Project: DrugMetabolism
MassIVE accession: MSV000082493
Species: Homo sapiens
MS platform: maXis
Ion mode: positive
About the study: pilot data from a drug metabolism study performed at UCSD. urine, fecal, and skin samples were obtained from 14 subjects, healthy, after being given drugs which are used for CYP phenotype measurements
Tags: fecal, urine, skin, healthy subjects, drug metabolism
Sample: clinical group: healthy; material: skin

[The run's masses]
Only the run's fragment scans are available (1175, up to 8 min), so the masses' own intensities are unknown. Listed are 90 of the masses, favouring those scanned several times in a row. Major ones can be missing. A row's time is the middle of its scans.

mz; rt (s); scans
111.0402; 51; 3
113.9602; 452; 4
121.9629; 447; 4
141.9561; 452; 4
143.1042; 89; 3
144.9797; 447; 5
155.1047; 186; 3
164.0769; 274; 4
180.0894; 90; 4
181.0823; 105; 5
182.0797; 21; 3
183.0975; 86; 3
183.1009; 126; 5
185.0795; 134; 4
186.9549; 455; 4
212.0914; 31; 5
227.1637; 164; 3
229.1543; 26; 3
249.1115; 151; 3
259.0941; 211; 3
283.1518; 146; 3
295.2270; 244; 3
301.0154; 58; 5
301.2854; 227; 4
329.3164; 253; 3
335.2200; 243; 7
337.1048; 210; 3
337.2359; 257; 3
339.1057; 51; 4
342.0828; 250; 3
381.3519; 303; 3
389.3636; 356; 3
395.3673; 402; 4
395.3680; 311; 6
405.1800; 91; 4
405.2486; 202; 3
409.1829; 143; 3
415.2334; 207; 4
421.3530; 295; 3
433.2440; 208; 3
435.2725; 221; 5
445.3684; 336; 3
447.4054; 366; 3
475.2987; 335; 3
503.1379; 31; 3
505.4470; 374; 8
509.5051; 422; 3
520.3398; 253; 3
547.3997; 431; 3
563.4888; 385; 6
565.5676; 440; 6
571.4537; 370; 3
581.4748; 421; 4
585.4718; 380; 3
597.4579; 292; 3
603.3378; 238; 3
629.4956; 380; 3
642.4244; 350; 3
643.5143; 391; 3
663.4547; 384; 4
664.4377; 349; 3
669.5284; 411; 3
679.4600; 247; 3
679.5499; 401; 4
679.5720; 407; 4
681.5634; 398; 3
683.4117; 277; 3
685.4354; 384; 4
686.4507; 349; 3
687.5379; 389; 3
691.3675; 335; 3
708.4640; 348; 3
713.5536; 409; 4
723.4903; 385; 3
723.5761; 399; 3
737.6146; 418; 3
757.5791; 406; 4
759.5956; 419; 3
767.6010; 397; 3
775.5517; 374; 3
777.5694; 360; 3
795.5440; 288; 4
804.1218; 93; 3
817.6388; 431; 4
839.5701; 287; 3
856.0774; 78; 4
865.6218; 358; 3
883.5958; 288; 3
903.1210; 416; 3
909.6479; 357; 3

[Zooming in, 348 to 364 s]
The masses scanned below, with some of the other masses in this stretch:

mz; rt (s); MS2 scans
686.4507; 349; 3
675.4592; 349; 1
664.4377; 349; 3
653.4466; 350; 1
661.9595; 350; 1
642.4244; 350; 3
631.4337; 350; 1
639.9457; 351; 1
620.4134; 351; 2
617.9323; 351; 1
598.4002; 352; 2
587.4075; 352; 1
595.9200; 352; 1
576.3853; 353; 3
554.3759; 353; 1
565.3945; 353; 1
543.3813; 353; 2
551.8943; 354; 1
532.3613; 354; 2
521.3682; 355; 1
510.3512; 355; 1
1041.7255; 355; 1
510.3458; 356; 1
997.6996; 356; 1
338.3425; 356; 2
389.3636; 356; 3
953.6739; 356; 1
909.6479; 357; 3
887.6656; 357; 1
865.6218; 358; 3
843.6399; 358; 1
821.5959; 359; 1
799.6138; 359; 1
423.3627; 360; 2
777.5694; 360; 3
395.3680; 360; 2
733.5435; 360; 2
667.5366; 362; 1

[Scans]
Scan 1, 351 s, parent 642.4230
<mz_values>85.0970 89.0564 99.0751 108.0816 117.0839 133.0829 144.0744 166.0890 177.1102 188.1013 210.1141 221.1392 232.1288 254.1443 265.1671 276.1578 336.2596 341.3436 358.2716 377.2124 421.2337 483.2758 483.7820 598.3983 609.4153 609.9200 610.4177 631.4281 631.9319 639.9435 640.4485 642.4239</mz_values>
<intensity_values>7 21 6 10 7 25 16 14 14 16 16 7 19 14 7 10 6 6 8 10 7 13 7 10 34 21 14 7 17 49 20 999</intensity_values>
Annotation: Fragments with one fitting formula: 144.0744 C5H10N3O2+, 108.0816 C7H10N+.

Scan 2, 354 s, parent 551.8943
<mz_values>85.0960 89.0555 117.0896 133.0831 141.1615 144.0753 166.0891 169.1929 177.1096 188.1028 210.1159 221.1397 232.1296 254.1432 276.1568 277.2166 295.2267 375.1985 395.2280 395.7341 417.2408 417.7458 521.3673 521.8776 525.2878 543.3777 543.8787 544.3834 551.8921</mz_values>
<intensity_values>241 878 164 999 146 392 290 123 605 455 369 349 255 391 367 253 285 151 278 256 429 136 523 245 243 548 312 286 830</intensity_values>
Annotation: Fragments with one fitting formula: 169.1929 C12H25+, 141.1615 C10H21+.

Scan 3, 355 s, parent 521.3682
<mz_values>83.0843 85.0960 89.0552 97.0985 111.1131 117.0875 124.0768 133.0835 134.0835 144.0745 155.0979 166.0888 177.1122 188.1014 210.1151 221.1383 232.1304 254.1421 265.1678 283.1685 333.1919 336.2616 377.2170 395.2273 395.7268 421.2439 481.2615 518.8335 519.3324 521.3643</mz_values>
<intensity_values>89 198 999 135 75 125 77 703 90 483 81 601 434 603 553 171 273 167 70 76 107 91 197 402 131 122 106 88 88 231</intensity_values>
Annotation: Fragments with one fitting formula: 144.0745 C5H10N3O2+, 124.0768 C7H10NO+, 83.0843 C6H11+.

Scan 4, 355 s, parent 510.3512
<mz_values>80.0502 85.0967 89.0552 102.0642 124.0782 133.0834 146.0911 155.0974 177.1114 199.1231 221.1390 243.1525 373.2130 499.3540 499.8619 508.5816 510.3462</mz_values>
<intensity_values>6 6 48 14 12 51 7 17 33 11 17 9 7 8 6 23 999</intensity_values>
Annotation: Fragments with one fitting formula: 102.0642 C3H8N3O+, 80.0502 C5H6N+.

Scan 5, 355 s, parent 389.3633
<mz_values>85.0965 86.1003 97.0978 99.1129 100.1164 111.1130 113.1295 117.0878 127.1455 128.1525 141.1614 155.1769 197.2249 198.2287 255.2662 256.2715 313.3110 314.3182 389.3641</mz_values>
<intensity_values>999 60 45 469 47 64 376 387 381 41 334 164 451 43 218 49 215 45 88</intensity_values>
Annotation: Tentative composition C23H49O4+. Much of the strong signal is not assigned to this ion.

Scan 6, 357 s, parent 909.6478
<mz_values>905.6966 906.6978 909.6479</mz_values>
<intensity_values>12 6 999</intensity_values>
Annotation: Tentative composition C46H94NaO15+. This ion alone may not settle the call.

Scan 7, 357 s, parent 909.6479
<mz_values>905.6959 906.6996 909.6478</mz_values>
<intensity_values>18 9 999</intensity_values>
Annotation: Tentative composition C46H94NaO15+. This ion alone may not settle the call.

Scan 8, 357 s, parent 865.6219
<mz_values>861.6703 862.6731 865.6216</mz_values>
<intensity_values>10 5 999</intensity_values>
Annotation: Tentative composition C44H90NaO14+. This ion alone may not settle the call.

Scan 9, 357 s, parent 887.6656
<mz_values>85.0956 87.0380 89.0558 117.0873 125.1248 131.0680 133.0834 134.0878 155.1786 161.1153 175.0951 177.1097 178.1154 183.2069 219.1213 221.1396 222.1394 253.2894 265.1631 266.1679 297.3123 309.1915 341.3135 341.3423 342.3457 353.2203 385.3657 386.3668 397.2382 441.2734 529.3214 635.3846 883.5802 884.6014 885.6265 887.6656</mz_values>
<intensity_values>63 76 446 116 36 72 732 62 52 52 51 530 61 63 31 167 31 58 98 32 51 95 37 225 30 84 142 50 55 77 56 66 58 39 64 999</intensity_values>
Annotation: Tentative composition C46H95O15+.

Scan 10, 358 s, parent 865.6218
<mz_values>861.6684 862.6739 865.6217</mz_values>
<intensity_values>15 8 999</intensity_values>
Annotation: Tentative composition C44H90NaO14+. This ion alone may not settle the call.

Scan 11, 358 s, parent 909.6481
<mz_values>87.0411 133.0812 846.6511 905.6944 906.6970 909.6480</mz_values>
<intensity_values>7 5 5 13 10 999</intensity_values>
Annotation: Tentative composition C46H94NaO15+. This ion alone may not settle the call.

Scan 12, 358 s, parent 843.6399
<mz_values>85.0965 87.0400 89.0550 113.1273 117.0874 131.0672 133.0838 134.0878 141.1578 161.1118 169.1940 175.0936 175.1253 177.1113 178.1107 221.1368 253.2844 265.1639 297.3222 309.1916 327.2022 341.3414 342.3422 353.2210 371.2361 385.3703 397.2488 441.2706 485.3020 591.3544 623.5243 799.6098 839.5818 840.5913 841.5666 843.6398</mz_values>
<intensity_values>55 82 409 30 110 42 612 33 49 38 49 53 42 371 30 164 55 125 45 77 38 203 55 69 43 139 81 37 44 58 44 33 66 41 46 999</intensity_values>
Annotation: Tentatively CCCCCCCCCCCCCCCCCCOCCOCCOCCOCCOCCOCCOCCOCCOCCOCCOCCOCCOCCO or a related isomer (C44H90O14, [M+H]+). (p = 0.50).
Possible structures for C44H90O14 [M+H]+ (probability): 0.24 CCCCCCCCCCCCCCCCCCOCCOCCOCCOCCOCCOCCOCCOCCOCCOCCOCCOCCOCCO | 0.76 not listed
Peak formulas, by exact mass: 843.6398 C44H91O14+ precursor | 799.6098 C42H87O13+ loss of C2H4O | 591.3544 C26H55O14+ | 441.2706 C20H41O10+ | 397.2488 C29H33O+ | 371.2361 C27H31O+ | 353.2210 C27H29+ | 341.3414 C22H45O2+ | 327.2022 C14H31O8+ | 309.1916 C14H29O7+ | 265.1639 C12H25O6+ | 221.1368 C10H21O5+ | 177.1113 C8H17O4+ | 169.1940 C12H25+ | 133.0838 C6H13O3+

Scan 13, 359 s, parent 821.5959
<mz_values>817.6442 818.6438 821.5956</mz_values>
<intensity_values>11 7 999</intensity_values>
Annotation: Tentative composition C42H86NaO13+. This ion alone may not settle the call.

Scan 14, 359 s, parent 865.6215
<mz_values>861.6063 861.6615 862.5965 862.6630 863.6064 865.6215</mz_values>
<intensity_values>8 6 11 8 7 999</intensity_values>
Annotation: Comes out with scan 12, and together they fit one molecule, C44H90O14, as [M+H]+ there and [M+Na]+ here. That would make the ion C44H90NaO14+.

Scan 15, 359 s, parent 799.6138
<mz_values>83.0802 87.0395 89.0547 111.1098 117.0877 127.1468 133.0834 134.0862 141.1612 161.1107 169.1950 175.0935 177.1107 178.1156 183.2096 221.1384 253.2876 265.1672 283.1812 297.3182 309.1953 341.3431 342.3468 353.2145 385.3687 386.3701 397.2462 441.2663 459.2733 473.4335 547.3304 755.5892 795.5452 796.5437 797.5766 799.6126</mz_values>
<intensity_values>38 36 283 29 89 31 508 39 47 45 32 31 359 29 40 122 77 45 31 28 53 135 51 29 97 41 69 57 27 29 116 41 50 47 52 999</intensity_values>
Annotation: Tentative composition C42H87O13+.

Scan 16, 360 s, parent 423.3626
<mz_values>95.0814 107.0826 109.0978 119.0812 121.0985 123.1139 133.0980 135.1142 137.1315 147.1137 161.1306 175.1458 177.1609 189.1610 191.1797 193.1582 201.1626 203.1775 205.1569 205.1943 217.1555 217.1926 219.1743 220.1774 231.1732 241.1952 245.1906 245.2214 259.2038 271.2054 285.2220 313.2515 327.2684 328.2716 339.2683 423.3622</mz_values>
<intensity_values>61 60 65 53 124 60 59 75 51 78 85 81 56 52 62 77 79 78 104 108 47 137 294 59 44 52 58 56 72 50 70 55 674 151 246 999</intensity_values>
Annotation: Ion C30H47O+, likely [M+H]+ of C30H46O; structure open. (p = 0.84).
Peak formulas, by exact mass: 423.3622 C30H47O+ precursor | 339.2683 C24H35O+ loss of C6H12 | 327.2684 C23H35O+ loss of C7H12 | 313.2515 C22H33O+ loss of C8H14 | 285.2220 C20H29O+ loss of C10H18 | 271.2054 C19H27O+ loss of C11H20 | 259.2038 C18H27O+ loss of C12H20 | 245.1906 C17H25O+ loss of C13H22 | 241.1952 C18H25+ loss of C12H22O | 231.1732 C16H23O+ loss of C14H24 | 219.1743 C15H23O+ | 217.1926 C16H25+ | 217.1555 C15H21O+ | 205.1943 C15H25+ | 205.1569 C14H21O+ | 203.1775 C15H23+ | 201.1626 C15H21+ | 193.1582 C13H21O+ | 191.1797 C14H23+ | 189.1610 C14H21+ | 175.1458 C13H19+ | 161.1306 C12H17+ | 137.1315 C10H17+

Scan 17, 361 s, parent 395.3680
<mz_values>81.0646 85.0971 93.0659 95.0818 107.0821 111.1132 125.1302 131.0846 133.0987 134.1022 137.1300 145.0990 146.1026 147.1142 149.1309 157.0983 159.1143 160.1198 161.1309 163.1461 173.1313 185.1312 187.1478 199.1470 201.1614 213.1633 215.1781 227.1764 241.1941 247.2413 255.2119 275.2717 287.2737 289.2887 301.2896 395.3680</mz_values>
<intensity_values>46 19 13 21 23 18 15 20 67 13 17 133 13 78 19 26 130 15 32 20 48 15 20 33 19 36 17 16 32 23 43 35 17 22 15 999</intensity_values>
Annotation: Tentative composition C29H47+. (p = 0.88). Class: Steroids and steroid derivatives.
Possible structures (probability): 0.19 Ikshusterol, CCC(CCC(C)C1CCC2C3C(O)C=C4CC(O)CCC4(C)C3CCC12C)C(C)C as [M+H-2H2O]+ | 0.04 Stigmast-4-ene-3,6-diol, CCC(CCC(C)C1CCC2C3CC(O)C4=CC(O)CCC4(C)C3CCC12C)C(C)C as [M+H-2H2O]+ | 0.04 CCC(CCC(C)C1CCC2C3C=CC4=CC=CCC4(C)C3CCC12C)C(C)C as [M+H]+ | 0.73 not listed
Peak formulas, by exact mass: 395.3680 C29H47+ precursor | 301.2896 C22H37+ loss of C7H10 | 289.2887 C21H37+ loss of C8H10 | 287.2737 C21H35+ loss of C8H12 | 275.2717 C20H35+ loss of C9H12 | 255.2119 C19H27+ loss of C10H20 | 247.2413 C18H31+ loss of C11H16 | 241.1941 C18H25+ loss of C11H22 | 227.1764 C17H23+ loss of C12H24 | 215.1781 C16H23+ loss of C13H24 | 213.1633 C16H21+ loss of C13H26 | 201.1614 C15H21+ loss of C14H26 | 199.1470 C15H19+ loss of C14H28 | 187.1478 C14H19+ | 185.1312 C14H17+ | 173.1313 C13H17+ | 163.1461 C12H19+ | 161.1309 C12H17+ | 149.1309 C11H17+ | 145.0990 C11H13+ | 131.0846 C10H11+ | 125.1302 C9H17+

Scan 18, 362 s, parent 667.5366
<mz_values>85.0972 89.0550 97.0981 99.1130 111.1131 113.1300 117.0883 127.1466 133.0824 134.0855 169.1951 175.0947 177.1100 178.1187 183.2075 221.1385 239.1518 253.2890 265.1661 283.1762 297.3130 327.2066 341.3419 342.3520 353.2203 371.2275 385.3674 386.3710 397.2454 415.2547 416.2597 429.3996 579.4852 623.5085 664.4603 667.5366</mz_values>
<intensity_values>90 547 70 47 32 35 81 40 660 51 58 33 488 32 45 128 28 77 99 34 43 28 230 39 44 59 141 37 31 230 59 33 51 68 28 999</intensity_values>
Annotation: Tentative composition C36H75O10+. (p = 0.83).
Peak formulas, by exact mass: 667.5366 C36H75O10+ precursor | 623.5085 C34H71O9+ loss of C2H4O | 579.4852 C32H67O8+ loss of C4H8O2 | 415.2547 C18H39O10+ | 397.2454 C18H37O9+ | 385.3674 C24H49O3+ | 371.2275 C16H35O9+ | 341.3419 C22H45O2+ | 297.3130 C20H41O+ | 283.1762 C12H27O7+ | 265.1661 C12H25O6+ | 253.2890 C18H37+ | 175.0947 C8H15O4+ | 169.1951 C12H25+ | 127.1466 C9H19+

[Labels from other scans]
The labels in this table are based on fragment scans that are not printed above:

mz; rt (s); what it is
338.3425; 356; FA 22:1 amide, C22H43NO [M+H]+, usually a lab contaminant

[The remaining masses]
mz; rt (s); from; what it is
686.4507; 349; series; likely an ethoxylated polymer, in a series 44.026 Da apart in neutral mass
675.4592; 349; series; likely an ethoxylated polymer, in a series 44.026 Da apart in neutral mass
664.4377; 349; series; likely an ethoxylated polymer, in a series 44.026 Da apart in neutral mass
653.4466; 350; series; likely an ethoxylated polymer, in a series 44.026 Da apart in neutral mass
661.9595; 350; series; likely an ethoxylated polymer, in a series 44.026 Da apart in neutral mass
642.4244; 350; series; likely an ethoxylated polymer, in a series 44.026 Da apart in neutral mass
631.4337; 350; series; likely an ethoxylated polymer, in a series 44.026 Da apart in neutral mass
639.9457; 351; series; likely an ethoxylated polymer, in a series 44.026 Da apart in neutral mass
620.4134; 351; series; likely an ethoxylated polymer, in a series 44.026 Da apart in neutral mass
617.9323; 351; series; likely an ethoxylated polymer, in a series 44.026 Da apart in neutral mass
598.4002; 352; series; likely an ethoxylated polymer, in a series 44.026 Da apart in neutral mass
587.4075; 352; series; likely an ethoxylated polymer, in a series 44.026 Da apart in neutral mass
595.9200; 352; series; likely an ethoxylated polymer, in a series 44.026 Da apart in neutral mass
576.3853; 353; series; likely an ethoxylated polymer, in a series 44.026 Da apart in neutral mass
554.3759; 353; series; likely an ethoxylated polymer, in a series 44.026 Da apart in neutral mass
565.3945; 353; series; likely an ethoxylated polymer, in a series 44.026 Da apart in neutral mass
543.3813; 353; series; likely an ethoxylated polymer, in a series 44.026 Da apart in neutral mass
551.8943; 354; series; likely an ethoxylated polymer, in a series 44.026 Da apart in neutral mass
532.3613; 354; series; likely an ethoxylated polymer, in a series 44.026 Da apart in neutral mass
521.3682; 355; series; likely an ethoxylated polymer, in a series 44.026 Da apart in neutral mass
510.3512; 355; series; likely an ethoxylated polymer, in a series 44.026 Da apart in neutral mass
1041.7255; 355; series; likely an ethoxylated polymer, in a series 44.026 Da apart in neutral mass
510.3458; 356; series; likely an ethoxylated polymer, in a series 44.026 Da apart in neutral mass
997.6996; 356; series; likely an ethoxylated polymer, in a series 44.026 Da apart in neutral mass
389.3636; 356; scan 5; tentatively C23H49O4+ (the spectrum may be mixed)
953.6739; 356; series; likely an ethoxylated polymer, in a series 44.026 Da apart in neutral mass
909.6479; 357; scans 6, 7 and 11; tentatively C46H94NaO15+, in a PEG-type series, so probably a contaminant
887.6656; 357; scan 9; tentatively C46H95O15+
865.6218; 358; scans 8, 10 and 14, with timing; probably [M+Na]+ of the molecule that gives 843.6399 (C44H90O14), usually a lab contaminant
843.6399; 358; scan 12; tentatively CCCCCCCCCCCCCCCCCCOCCOCCOCCOCCOCCOCCOCCOCCOCCOCCOCCOCCOCCO or an isomer, C44H90O14 [M+H]+, usually a lab contaminant
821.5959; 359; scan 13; tentatively C42H86NaO13+, in a PEG-type series, so probably a contaminant
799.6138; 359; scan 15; tentatively C42H87O13+
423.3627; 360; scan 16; probably C30H46O [M+H]+
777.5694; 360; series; likely an ethoxylated polymer, in a series 44.026 Da apart in neutral mass
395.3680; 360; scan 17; tentatively C29H47+
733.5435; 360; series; likely an ethoxylated polymer, in a series 44.026 Da apart in neutral mass
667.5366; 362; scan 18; tentatively C36H75O10+

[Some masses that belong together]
- At 358 s, 2 masses probably come from one molecule, tentatively CCCCCCCCCCCCCCCCCCOCCOCCOCCOCCOCCOCCOCCOCCOCCOCCOCCOCCOCCO or an isomer (C44H90O14), usually a lab contaminant: 843.6399 [M+H]+ and 865.6218 [M+Na]+.